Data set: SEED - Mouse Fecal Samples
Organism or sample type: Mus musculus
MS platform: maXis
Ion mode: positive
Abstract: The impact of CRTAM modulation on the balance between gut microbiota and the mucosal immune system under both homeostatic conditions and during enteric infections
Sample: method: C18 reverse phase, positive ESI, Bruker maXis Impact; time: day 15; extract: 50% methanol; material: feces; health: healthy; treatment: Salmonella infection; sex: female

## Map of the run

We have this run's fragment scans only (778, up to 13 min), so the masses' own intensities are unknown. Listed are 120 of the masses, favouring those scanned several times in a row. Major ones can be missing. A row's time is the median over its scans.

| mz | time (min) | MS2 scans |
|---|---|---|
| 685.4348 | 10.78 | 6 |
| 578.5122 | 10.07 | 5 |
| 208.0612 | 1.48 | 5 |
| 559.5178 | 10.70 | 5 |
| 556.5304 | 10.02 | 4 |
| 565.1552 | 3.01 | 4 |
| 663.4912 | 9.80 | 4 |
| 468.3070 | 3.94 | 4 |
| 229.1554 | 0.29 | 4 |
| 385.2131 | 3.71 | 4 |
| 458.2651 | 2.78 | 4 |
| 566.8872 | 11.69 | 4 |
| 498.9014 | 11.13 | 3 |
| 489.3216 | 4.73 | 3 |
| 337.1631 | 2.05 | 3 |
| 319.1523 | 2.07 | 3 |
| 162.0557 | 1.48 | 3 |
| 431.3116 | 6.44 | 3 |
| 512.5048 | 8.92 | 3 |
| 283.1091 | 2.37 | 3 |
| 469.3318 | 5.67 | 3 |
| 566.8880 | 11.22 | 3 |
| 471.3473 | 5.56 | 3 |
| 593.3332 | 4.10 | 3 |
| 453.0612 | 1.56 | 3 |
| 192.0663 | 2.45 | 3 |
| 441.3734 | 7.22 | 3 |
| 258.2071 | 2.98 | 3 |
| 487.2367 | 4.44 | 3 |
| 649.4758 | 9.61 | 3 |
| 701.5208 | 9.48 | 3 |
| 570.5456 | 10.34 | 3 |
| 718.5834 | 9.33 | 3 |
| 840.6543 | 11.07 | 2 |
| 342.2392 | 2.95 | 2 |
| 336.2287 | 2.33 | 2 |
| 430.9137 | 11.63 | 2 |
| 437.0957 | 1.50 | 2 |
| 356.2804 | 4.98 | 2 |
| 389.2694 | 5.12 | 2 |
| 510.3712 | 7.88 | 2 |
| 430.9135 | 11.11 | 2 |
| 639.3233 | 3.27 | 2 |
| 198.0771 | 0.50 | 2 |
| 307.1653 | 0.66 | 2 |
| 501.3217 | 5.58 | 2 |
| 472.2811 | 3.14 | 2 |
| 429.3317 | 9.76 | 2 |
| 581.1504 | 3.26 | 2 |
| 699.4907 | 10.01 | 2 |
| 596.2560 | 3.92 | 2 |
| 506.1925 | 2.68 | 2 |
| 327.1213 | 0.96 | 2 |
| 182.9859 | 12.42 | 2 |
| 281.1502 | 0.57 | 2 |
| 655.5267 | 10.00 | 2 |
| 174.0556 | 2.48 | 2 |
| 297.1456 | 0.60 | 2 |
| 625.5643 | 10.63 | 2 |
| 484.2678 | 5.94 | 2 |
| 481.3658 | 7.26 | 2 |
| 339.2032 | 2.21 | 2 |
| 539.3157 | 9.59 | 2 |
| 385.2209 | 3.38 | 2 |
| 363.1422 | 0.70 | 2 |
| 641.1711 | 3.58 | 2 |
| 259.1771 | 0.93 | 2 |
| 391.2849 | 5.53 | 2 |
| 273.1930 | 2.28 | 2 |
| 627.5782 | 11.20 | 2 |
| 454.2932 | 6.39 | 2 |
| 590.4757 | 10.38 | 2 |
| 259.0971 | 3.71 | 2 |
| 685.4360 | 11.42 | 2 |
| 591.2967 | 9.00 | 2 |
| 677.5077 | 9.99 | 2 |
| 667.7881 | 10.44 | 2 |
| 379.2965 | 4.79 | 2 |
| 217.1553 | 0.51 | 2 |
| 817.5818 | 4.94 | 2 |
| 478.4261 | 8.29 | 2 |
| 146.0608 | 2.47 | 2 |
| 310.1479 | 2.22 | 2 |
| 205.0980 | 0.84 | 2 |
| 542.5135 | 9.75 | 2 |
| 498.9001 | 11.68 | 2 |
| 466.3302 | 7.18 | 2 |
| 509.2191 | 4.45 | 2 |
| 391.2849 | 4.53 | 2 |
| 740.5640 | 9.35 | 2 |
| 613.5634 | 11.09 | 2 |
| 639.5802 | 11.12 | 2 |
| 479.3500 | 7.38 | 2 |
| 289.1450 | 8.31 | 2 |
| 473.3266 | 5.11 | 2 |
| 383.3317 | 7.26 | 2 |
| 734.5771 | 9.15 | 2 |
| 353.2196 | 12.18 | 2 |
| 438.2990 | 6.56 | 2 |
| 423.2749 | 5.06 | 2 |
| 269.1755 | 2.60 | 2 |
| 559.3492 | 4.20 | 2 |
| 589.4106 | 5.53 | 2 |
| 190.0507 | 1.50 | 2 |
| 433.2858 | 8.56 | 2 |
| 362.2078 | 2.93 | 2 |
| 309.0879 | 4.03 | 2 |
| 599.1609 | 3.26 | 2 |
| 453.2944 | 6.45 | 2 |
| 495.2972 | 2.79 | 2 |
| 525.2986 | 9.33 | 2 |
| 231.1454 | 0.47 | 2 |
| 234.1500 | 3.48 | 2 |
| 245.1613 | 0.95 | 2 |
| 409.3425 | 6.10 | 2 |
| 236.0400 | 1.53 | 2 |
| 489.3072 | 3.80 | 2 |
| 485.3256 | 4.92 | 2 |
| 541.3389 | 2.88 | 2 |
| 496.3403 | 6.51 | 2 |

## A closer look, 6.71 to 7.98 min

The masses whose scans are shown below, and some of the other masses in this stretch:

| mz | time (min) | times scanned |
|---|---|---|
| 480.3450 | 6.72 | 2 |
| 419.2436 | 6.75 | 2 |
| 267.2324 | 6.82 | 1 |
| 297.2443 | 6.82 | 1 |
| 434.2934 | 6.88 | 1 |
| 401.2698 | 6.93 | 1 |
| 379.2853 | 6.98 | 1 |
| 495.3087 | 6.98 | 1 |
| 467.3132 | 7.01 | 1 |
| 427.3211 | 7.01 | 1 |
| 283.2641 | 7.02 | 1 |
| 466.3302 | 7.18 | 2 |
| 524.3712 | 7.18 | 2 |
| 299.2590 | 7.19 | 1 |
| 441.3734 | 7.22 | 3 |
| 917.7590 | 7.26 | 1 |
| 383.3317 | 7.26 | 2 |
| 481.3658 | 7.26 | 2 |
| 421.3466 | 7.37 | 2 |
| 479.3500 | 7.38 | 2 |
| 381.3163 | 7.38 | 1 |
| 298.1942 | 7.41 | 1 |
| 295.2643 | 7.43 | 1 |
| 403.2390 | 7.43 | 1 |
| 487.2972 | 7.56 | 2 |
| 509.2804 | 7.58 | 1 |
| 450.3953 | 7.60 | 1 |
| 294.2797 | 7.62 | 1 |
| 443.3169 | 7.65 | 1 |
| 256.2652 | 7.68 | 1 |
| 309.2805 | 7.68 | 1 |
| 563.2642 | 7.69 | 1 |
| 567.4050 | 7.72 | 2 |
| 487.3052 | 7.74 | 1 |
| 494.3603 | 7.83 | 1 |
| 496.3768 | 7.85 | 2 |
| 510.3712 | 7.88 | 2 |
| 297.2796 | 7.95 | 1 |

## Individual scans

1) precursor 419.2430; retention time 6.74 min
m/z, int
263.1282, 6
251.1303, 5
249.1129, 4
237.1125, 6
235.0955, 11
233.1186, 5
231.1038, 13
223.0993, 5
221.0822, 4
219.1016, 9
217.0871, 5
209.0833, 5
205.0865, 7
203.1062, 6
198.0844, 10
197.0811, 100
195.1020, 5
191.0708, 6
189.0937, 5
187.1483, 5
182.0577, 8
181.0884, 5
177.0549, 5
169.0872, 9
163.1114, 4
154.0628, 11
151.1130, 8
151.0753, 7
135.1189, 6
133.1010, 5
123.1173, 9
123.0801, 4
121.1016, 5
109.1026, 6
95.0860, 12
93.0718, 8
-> Composition C24H35O6+; not identified further. (p = 0.99). Class: Prenol lipids.
Assigned peaks:
  93.0718: C7H9+
  95.0860: C7H11+
  109.1026: C8H13+
  121.1016: C9H13+
  123.0801: C8H11O+
  123.1173: C9H15+
  133.1010: C10H13+
  135.1189: C10H15+
  151.0753: C9H11O2+
  151.1130: C10H15O+
  163.1114: C11H15O+
  169.0872: C9H13O3+
  177.0549: C10H9O3+
  181.0884: C10H13O3+
  187.1483: C14H19+
  189.0937: C12H13O2+
  191.0708: C11H11O3+
  195.1020: C11H15O3+
  197.0811: C10H13O4+
  203.1062: C13H15O2+
  205.0865: C12H13O3+
  209.0833: C11H13O4+
  217.0871: C13H13O3+
  219.1016: C13H15O3+
  221.0822: C12H13O4+
  223.0993: C12H15O4+
  231.1038: C14H15O3+
  233.1186: C14H17O3+
  237.1125: C13H17O4+
  249.1129: C14H17O4+
  251.1303: C14H19O4+
  263.1282: C15H19O4+

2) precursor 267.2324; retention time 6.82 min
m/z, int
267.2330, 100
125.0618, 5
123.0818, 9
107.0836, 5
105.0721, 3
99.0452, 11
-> Composition C17H31O2+; not identified further. (p = 0.92).
Assigned peaks:
  99.0452: C5H7O2+
  123.0818: C8H11O+
  125.0618: C7H9O2+
  267.2330: precursor
Candidates for C17H30O2 [M+H]+, with the chance of each:
  CCOC(CC)CCCCC1CCC2CC(=O)CC12: 0.12
  5-Tridecylfuran-2(5H)-one, CCCCCCCCCCCCCC1C=CC(=O)O1: 0.06
  2-[(1E,3E)-2,3,8,8-tetramethylnona-1,3-dienyl]-1,3-dioxane, CC(=CCCCC(C)(C)C)C(C)=CC1OCCCO1: 0.04
  not listed: 0.78

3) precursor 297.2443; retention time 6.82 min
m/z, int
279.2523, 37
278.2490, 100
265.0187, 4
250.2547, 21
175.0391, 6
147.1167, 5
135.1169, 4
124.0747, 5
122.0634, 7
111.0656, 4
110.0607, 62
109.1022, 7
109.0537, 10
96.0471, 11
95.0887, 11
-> Composition C18H33O3+; not identified further. This scan alone may not settle the call. Some main peaks are unassigned, so the spectrum may be mixed.

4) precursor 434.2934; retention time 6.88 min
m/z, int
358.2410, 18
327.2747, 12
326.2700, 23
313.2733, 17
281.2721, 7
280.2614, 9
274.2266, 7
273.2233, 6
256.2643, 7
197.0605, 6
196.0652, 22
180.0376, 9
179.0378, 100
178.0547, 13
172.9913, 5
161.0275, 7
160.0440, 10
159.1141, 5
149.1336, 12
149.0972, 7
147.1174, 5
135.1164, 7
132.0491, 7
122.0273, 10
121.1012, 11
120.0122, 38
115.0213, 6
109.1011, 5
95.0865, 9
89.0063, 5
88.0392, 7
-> Tentatively CCCCCCCCCCCCCCCC(=O)NC(CSCC(O)CO)C(=O)O or a related isomer (C22H43NO5S, [M+H]+). (p = 0.64). Class: Carboxylic acids and derivatives.
Assigned peaks:
  88.0392: C3H6NO2+
  89.0063: C3H5OS+
  95.0865: C7H11+
  109.1011: C8H13+
  115.0213: C5H7OS+
  120.0122: C3H6NO2S+
  121.1012: C9H13+
  122.0273: C3H8NO2S+
  132.0491: C5H10NOS+
  135.1164: C10H15+
  147.1174: C11H15+
  149.0972: C10H13O+
  149.1336: C11H17+
  160.0440: C6H10NO2S+
  161.0275: C6H9O3S+
  172.9913: C6H5O4S+
  178.0547: C6H12NO3S+
  179.0378: C6H11O4S+
  196.0652: C6H14NO4S+
  256.2643: C16H34NO+
  273.2233: C19H29O+
  313.2733: C19H37O3+
  326.2700: C19H36NO3+
  327.2747: C20H39OS+
  358.2410: C19H36NO3S+

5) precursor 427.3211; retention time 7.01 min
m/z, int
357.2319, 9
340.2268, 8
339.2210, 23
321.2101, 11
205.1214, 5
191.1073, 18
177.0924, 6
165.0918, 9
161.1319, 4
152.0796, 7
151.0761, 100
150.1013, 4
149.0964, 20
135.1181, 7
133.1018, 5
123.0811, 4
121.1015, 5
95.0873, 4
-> Tentative composition C28H43O3+. (p = 0.82). Class: Prenol lipids.
Assigned peaks:
  95.0873: C7H11+
  121.1015: C9H13+
  123.0811: C8H11O+
  133.1018: C10H13+
  135.1181: C10H15+
  149.0964: C10H13O+
  151.0761: C9H11O2+
  165.0918: C10H13O2+
  177.0924: C11H13O2+
  191.1073: C12H15O2+
Candidates for C28H42O3 [M+H]+, with the chance of each:
  13'-Hydroxy-gamma-tocotrienol, CC(=CCCC(C)=CCCC(C)=CCCC1(C)CCc2cc(O)c(C)c(C)c2O1)CO: 0.30
  not listed: 0.70

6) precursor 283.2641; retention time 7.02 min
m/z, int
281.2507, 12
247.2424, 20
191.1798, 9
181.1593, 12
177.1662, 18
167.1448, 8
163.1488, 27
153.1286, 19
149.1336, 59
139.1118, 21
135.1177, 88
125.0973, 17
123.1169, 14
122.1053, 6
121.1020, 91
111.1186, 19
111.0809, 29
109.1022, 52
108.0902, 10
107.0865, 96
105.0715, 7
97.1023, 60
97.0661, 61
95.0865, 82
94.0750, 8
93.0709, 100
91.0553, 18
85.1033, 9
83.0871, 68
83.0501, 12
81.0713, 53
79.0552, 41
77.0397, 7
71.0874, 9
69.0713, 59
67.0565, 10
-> Composition C18H35O2+; not identified further. (p = 1.00). Class: Fatty Acyls.
Assigned peaks:
  69.0713: C5H9+
  77.0397: C6H5+
  79.0552: C6H7+
  81.0713: C6H9+
  83.0501: C5H7O+
  83.0871: C6H11+
  91.0553: C7H7+
  93.0709: C7H9+
  95.0865: C7H11+
  97.0661: C6H9O+
  97.1023: C7H13+
  105.0715: C8H9+
  107.0865: C8H11+
  109.1022: C8H13+
  111.0809: C7H11O+
  111.1186: C8H15+
  121.1020: C9H13+
  123.1169: C9H15+
  125.0973: C8H13O+
  135.1177: C10H15+
  139.1118: C9H15O+
  149.1336: C11H17+
  153.1286: C10H17O+
  167.1448: C11H19O+
  181.1593: C12H21O+
  247.2424: C18H31+

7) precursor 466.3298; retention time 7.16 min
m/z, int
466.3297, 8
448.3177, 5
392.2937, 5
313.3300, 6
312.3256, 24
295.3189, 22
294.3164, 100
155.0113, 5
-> C23H49NO6P+; most likely C23H48NO6P as [M+H]+. No structure assigned. (p = 0.98). Class: Glycerophospholipids.
Assigned peaks:
  155.0113: C3H8O5P+
  294.3164: C20H40N+
  312.3256: C20H42NO+
  392.2937: C20H43NO4P+
  448.3177: C23H47NO5P+
  466.3297: precursor
Candidates for C23H48NO6P [M+H]+, with the chance of each:
  CCCCCCCCC=CCCCCCCCCNCCOP(=O)(O)OCC(O)CO (in silico): 0.09
  not listed: 0.91

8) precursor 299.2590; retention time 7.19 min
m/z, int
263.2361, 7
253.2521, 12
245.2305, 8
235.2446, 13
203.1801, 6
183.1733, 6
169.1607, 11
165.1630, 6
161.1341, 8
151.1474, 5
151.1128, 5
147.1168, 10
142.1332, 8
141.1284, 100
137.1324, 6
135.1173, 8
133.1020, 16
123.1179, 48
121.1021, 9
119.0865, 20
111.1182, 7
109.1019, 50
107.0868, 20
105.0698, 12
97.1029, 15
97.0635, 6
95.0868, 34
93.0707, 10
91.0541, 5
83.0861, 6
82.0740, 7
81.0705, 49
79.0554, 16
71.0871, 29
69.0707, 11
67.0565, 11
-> C18H35O3+; most likely C18H34O3 as [M+H]+. No structure assigned. (p = 0.98). Class: Fatty Acyls.
Assigned peaks:
  69.0707: C5H9+
  71.0871: C5H11+
  79.0554: C6H7+
  81.0705: C6H9+
  83.0861: C6H11+
  91.0541: C7H7+
  93.0707: C7H9+
  95.0868: C7H11+
  97.1029: C7H13+
  105.0698: C8H9+
  107.0868: C8H11+
  109.1019: C8H13+
  111.1182: C8H15+
  119.0865: C9H11+
  121.1021: C9H13+
  123.1179: C9H15+
  133.1020: C10H13+
  135.1173: C10H15+
  137.1324: C10H17+
  141.1284: C9H17O+
  147.1168: C11H15+
  151.1128: C10H15O+
  161.1341: C12H17+
  169.1607: C11H21O+
  203.1801: C15H23+
  235.2446: C17H31+
  253.2521: C17H33O+
Candidates for C18H34O3 [M+H]+, with the chance of each:
  10-Oxooctadecanoic acid, CCCCCCCCC(=O)CCCCCCCCC(=O)O: 0.62
  not listed: 0.38

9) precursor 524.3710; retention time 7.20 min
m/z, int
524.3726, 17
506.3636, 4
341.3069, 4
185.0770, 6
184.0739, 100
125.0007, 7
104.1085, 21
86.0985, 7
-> [M+H]+ of LPC 18:0, C26H54NO7P (rule-based lipid annotation). The spectrum gives chain length, not branching or attachment site.
Assigned peaks:
  104.1085: C5H14NO+
  125.0007: C2H6O4P+
  184.0739: C5H15NO4P+
  341.3069: C21H41O3+
  506.3636: C26H53NO6P+
  524.3726: precursor

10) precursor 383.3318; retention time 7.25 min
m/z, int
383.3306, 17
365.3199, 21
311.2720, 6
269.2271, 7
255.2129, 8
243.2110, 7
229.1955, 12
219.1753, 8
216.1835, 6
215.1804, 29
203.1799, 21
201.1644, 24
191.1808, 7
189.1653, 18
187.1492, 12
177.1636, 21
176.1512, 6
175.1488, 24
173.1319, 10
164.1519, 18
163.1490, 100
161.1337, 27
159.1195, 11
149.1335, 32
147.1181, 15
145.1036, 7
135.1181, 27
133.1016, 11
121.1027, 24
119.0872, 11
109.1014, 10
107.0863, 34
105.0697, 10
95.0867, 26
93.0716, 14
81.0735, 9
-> Composition C27H43O+; not identified further. (p = 1.00).
Assigned peaks:
  93.0716: C7H9+
  95.0867: C7H11+
  105.0697: C8H9+
  107.0863: C8H11+
  109.1014: C8H13+
  119.0872: C9H11+
  121.1027: C9H13+
  133.1016: C10H13+
  135.1181: C10H15+
  147.1181: C11H15+
  149.1335: C11H17+
  161.1337: C12H17+
  163.1490: C12H19+
  175.1488: C13H19+
  177.1636: C13H21+
  187.1492: C14H19+
  189.1653: C14H21+
  191.1808: C14H23+
  201.1644: C15H21+
  203.1799: C15H23+
  215.1804: C16H23+
  219.1753: C15H23O+
  229.1955: C17H25+
  243.2110: C18H27+
  255.2129: C19H27+
  269.2271: C20H29+
  365.3199: C27H41+
  383.3306: precursor

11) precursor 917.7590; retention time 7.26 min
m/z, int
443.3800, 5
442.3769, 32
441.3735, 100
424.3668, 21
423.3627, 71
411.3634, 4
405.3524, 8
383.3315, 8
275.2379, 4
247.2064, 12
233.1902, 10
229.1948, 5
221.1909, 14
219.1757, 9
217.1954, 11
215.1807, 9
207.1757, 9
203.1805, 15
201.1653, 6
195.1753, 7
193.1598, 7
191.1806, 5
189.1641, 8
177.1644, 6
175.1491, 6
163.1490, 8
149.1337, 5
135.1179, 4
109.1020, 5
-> Composition C60H101O6+; not identified further. (p = 0.97). Class: Prenol lipids.
Assigned peaks:
  109.1020: C8H13+
  135.1179: C10H15+
  149.1337: C11H17+
  163.1490: C12H19+
  175.1491: C13H19+
  177.1644: C13H21+
  189.1641: C14H21+
  191.1806: C14H23+
  193.1598: C13H21O+
  195.1753: C13H23O+
  201.1653: C15H21+
  203.1805: C15H23+
  207.1757: C14H23O+
  215.1807: C16H23+
  217.1954: C16H25+
  219.1757: C15H23O+
  221.1909: C15H25O+
  229.1948: C17H25+
  233.1902: C16H25O+
  247.2064: C17H27O+
  275.2379: C19H31O+
  383.3315: C27H43O+
  405.3524: C30H45+
  411.3634: C29H47O+
  423.3627: C30H47O+
  441.3735: C30H49O2+

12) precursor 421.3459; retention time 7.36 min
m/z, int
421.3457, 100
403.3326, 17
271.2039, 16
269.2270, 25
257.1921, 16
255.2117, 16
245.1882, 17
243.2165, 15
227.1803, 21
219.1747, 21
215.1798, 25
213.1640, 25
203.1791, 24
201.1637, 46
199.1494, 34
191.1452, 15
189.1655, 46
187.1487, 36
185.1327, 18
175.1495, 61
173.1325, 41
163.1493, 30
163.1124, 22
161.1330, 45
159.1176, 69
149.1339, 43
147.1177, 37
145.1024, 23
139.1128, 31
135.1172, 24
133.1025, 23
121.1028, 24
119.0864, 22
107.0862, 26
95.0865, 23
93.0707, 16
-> Composition C30H45O+; not identified further. (p = 0.98).
Assigned peaks:
  93.0707: C7H9+
  95.0865: C7H11+
  107.0862: C8H11+
  119.0864: C9H11+
  121.1028: C9H13+
  133.1025: C10H13+
  135.1172: C10H15+
  139.1128: C9H15O+
  145.1024: C11H13+
  147.1177: C11H15+
  149.1339: C11H17+
  159.1176: C12H15+
  161.1330: C12H17+
  163.1124: C11H15O+
  163.1493: C12H19+
  173.1325: C13H17+
  175.1495: C13H19+
  185.1327: C14H17+
  187.1487: C14H19+
  189.1655: C14H21+
  191.1452: C13H19O+
  199.1494: C15H19+
  201.1637: C15H21+
  203.1791: C15H23+
  213.1640: C16H21+
  215.1798: C16H23+
  219.1747: C15H23O+
  227.1803: C17H23+
  255.2117: C19H27+
  257.1921: C18H25O+
  269.2270: C20H29+
  421.3457: precursor

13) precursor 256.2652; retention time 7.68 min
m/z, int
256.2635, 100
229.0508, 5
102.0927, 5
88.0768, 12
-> C16H34NO+; most likely C16H33NO as [M+H]+. No structure assigned. (p = 0.79).
Assigned peaks:
  88.0768: C4H10NO+
  102.0927: C5H12NO+
  256.2635: precursor
Candidates for C16H33NO [M+H]+, with the chance of each:
  Palmitamide, CCCCCCCCCCCCCCCC(N)=O: 0.32
  4-Dodecylmorpholine, CCCCCCCCCCCCN1CCOCC1: 0.08
  N-(12-methyltridecyl)acetamide, CC(=O)NCCCCCCCCCCCC(C)C: 0.07
  not listed: 0.53

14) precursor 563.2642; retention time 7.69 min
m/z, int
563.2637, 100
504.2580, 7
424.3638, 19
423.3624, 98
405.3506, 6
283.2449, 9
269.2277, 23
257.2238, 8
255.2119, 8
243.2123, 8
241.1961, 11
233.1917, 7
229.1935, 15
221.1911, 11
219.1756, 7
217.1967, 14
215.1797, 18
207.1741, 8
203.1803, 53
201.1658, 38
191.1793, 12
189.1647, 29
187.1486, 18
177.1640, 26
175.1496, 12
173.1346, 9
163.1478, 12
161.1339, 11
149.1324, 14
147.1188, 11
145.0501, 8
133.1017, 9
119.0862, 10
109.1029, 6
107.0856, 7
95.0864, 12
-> By mass alone: 161.1339 C12H17+, 147.1188 C11H15+, 119.0862 C9H11+, 109.1029 C8H13+, 95.0864 C7H11+. No formula scored well. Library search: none.

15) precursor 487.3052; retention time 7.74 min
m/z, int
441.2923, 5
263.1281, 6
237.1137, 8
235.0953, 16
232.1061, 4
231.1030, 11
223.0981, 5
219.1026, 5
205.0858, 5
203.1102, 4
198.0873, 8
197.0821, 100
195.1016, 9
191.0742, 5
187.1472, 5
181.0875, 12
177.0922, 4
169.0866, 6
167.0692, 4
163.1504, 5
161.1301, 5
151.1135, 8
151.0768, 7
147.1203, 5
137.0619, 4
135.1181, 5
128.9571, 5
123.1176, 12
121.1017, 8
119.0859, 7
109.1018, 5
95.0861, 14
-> Composition C29H43O6+; not identified further. (p = 1.00). Class: Prenol lipids.
Assigned peaks:
  95.0861: C7H11+
  109.1018: C8H13+
  119.0859: C9H11+
  121.1017: C9H13+
  123.1176: C9H15+
  135.1181: C10H15+
  137.0619: C8H9O2+
  151.0768: C9H11O2+
  151.1135: C10H15O+
  163.1504: C12H19+
  169.0866: C9H13O3+
  177.0922: C11H13O2+
  181.0875: C10H13O3+
  195.1016: C11H15O3+
  197.0821: C10H13O4+
  205.0858: C12H13O3+
  219.1026: C13H15O3+
  223.0981: C12H15O4+
  231.1030: C14H15O3+
  237.1137: C13H17O4+
  263.1281: C15H19O4+

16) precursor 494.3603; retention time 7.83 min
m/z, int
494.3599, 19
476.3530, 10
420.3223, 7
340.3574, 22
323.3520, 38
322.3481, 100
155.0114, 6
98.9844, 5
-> [M+H]+ of LPE O-20:1, C25H52NO6P; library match, given at the level the spectrum supports. Belongs to ether lysophosphatidylethanolamine.
Assigned peaks:
  155.0114: C3H8O5P+
  322.3481: C22H44N+
  340.3574: C22H46NO+
  476.3530: C25H51NO5P+
  494.3599: precursor

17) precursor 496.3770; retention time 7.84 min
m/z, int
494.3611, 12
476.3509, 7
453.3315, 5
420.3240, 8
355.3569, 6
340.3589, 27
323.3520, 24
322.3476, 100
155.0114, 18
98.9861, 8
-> C25H55NO6P+; most likely C25H54NO6P as [M+H]+. No structure assigned. (p = 0.97). Class: Glycerophospholipids.
Assigned peaks:
  98.9861: H4O4P+
  155.0114: C3H8O5P+
  322.3476: C22H44N+
  340.3589: C22H46NO+
  355.3569: C23H47O2+
  420.3240: C22H47NO4P+

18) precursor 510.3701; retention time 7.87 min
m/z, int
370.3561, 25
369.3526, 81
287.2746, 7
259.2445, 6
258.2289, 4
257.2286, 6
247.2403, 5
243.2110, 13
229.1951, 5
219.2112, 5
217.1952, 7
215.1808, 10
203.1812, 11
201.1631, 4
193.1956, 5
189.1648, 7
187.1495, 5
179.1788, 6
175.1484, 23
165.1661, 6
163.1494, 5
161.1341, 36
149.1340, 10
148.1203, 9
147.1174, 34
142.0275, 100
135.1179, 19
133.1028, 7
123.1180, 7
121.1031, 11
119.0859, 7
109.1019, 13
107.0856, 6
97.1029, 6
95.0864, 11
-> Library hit: CC(C)CCCC(C)C1CCC2C3CC=C4CC(OP(=O)(O)OCCN)CCC4(C)C3CCC12C; C29H52NO4P; [M+H]+.
Assigned peaks:
  95.0864: C7H11+
  97.1029: C7H13+
  107.0856: C8H11+
  109.1019: C8H13+
  119.0859: C9H11+
  121.1031: C9H13+
  123.1180: C9H15+
  133.1028: C10H13+
  135.1179: C10H15+
  142.0275: C2H9NO4P+
  147.1174: C11H15+
  149.1340: C11H17+
  161.1341: C12H17+
  163.1494: C12H19+
  165.1661: C12H21+
  175.1484: C13H19+
  187.1495: C14H19+
  189.1648: C14H21+
  203.1812: C15H23+
  215.1808: C16H23+
  217.1952: C16H25+
  219.2112: C16H27+
  229.1951: C17H25+
  243.2110: C18H27+
  257.2286: C19H29+
  259.2445: C19H31+
  287.2746: C21H35+
  369.3526: C27H45+ from *C1CCC2(C)C(=CCC3C2CCC2(C)C(C(C)CCCC(C)C)CCC32)C1

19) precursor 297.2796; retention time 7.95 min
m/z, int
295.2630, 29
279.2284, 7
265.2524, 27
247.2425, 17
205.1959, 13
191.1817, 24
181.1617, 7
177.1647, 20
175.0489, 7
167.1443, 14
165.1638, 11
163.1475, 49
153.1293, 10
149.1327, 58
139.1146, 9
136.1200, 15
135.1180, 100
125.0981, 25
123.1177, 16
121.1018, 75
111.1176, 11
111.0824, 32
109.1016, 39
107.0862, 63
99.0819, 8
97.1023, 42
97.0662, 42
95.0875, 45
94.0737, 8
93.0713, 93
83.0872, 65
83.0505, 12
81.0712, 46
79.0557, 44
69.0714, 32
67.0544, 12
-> Tentatively the lipid FA 18:1 methyl ester (C19H36O2, [M+H]+). (p = 0.54).
Assigned peaks:
  67.0544: C5H7+
  69.0714: C5H9+
  79.0557: C6H7+
  81.0712: C6H9+
  83.0505: C5H7O+
  83.0872: C6H11+
  93.0713: C7H9+
  95.0875: C7H11+
  97.0662: C6H9O+
  97.1023: C7H13+
  99.0819: C6H11O+
  107.0862: C8H11+
  109.1016: C8H13+
  111.0824: C7H11O+
  111.1176: C8H15+
  121.1018: C9H13+
  123.1177: C9H15+
  125.0981: C8H13O+
  135.1180: C10H15+
  149.1327: C11H17+
  153.1293: C10H17O+
  165.1638: C12H21+
  167.1443: C11H19O+
  247.2425: C18H31+
  265.2524: C18H33O+

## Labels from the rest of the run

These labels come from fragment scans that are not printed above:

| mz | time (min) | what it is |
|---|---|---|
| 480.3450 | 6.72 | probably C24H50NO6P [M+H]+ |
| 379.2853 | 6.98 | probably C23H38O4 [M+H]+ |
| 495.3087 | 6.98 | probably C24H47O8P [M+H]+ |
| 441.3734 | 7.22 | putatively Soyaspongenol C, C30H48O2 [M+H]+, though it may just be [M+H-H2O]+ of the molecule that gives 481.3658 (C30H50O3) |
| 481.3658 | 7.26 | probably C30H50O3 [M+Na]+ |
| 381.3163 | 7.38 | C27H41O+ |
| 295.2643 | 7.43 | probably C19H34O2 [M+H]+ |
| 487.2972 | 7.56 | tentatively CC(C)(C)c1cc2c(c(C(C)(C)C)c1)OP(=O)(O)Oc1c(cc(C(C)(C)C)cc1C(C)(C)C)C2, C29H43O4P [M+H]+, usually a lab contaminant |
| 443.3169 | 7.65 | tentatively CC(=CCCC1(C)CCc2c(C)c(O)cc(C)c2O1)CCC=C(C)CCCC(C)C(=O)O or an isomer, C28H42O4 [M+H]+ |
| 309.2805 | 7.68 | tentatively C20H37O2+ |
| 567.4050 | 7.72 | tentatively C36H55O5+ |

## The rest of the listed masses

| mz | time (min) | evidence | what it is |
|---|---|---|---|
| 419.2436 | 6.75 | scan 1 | C24H35O6+ |
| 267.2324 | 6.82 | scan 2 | C17H31O2+ |
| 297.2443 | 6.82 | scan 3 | probably C18H33O3+ (the spectrum may be mixed) |
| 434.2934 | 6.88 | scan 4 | tentatively CCCCCCCCCCCCCCCC(=O)NC(CSCC(O)CO)C(=O)O or an isomer, C22H43NO5S [M+H]+ |
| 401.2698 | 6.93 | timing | probably [M+Na]+ of the molecule that gives 379.2853 (C23H38O4) |
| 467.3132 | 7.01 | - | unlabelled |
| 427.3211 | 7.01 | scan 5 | tentatively C28H43O3+ |
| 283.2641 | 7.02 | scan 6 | C18H35O2+ |
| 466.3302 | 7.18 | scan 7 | probably C23H48NO6P [M+H]+ |
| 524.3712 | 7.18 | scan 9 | LPC 18:0, C26H54NO7P [M+H]+ |
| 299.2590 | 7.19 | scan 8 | probably C18H34O3 [M+H]+ |
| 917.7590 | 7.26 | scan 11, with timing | probably [2M+H]+ of the molecule that gives 481.3658 (C30H50O3) |
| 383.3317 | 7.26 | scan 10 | C27H43O+ |
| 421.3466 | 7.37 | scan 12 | C30H45O+ |
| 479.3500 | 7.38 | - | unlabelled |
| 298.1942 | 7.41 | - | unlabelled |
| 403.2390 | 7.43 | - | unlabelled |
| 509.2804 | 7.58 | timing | probably [M+Na]+ of the molecule that gives 487.2972 (C29H43O4P), usually a lab contaminant |
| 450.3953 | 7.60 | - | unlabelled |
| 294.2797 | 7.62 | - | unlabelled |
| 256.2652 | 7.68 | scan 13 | probably C16H33NO [M+H]+ |
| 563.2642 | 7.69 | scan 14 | unlabelled |
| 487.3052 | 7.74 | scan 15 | C29H43O6+ |
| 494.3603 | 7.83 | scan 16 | putatively LPE O-20:1, C25H52NO6P [M+H]+ |
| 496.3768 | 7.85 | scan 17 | probably C25H54NO6P [M+H]+ |
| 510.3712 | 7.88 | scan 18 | putatively CC(C)CCCC(C)C1CCC2C3CC=C4CC(OP(=O)(O)OCCN)CCC4(C)C3CCC12C, C29H52NO4P [M+H]+ |
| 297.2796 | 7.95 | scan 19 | tentatively FA 18:1 methyl ester, C19H36O2 [M+H]+ |

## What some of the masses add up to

- At 6.98 min, 2 masses probably come from one molecule, C23H38O4: 379.2853 [M+H]+ and 401.2698 [M+Na]+.
- At 7.26 min, 2 masses probably come from one molecule, C30H50O3: 481.3658 [M+Na]+ and 917.7590 [2M+H]+.
- At 7.56 min, 2 masses probably come from one molecule, tentatively CC(C)(C)c1cc2c(c(C(C)(C)C)c1)OP(=O)(O)Oc1c(cc(C(C)(C)C)cc1C(C)(C)C)C2 (C29H43O4P), usually a lab contaminant: 487.2972 [M+H]+ and 509.2804 [M+Na]+.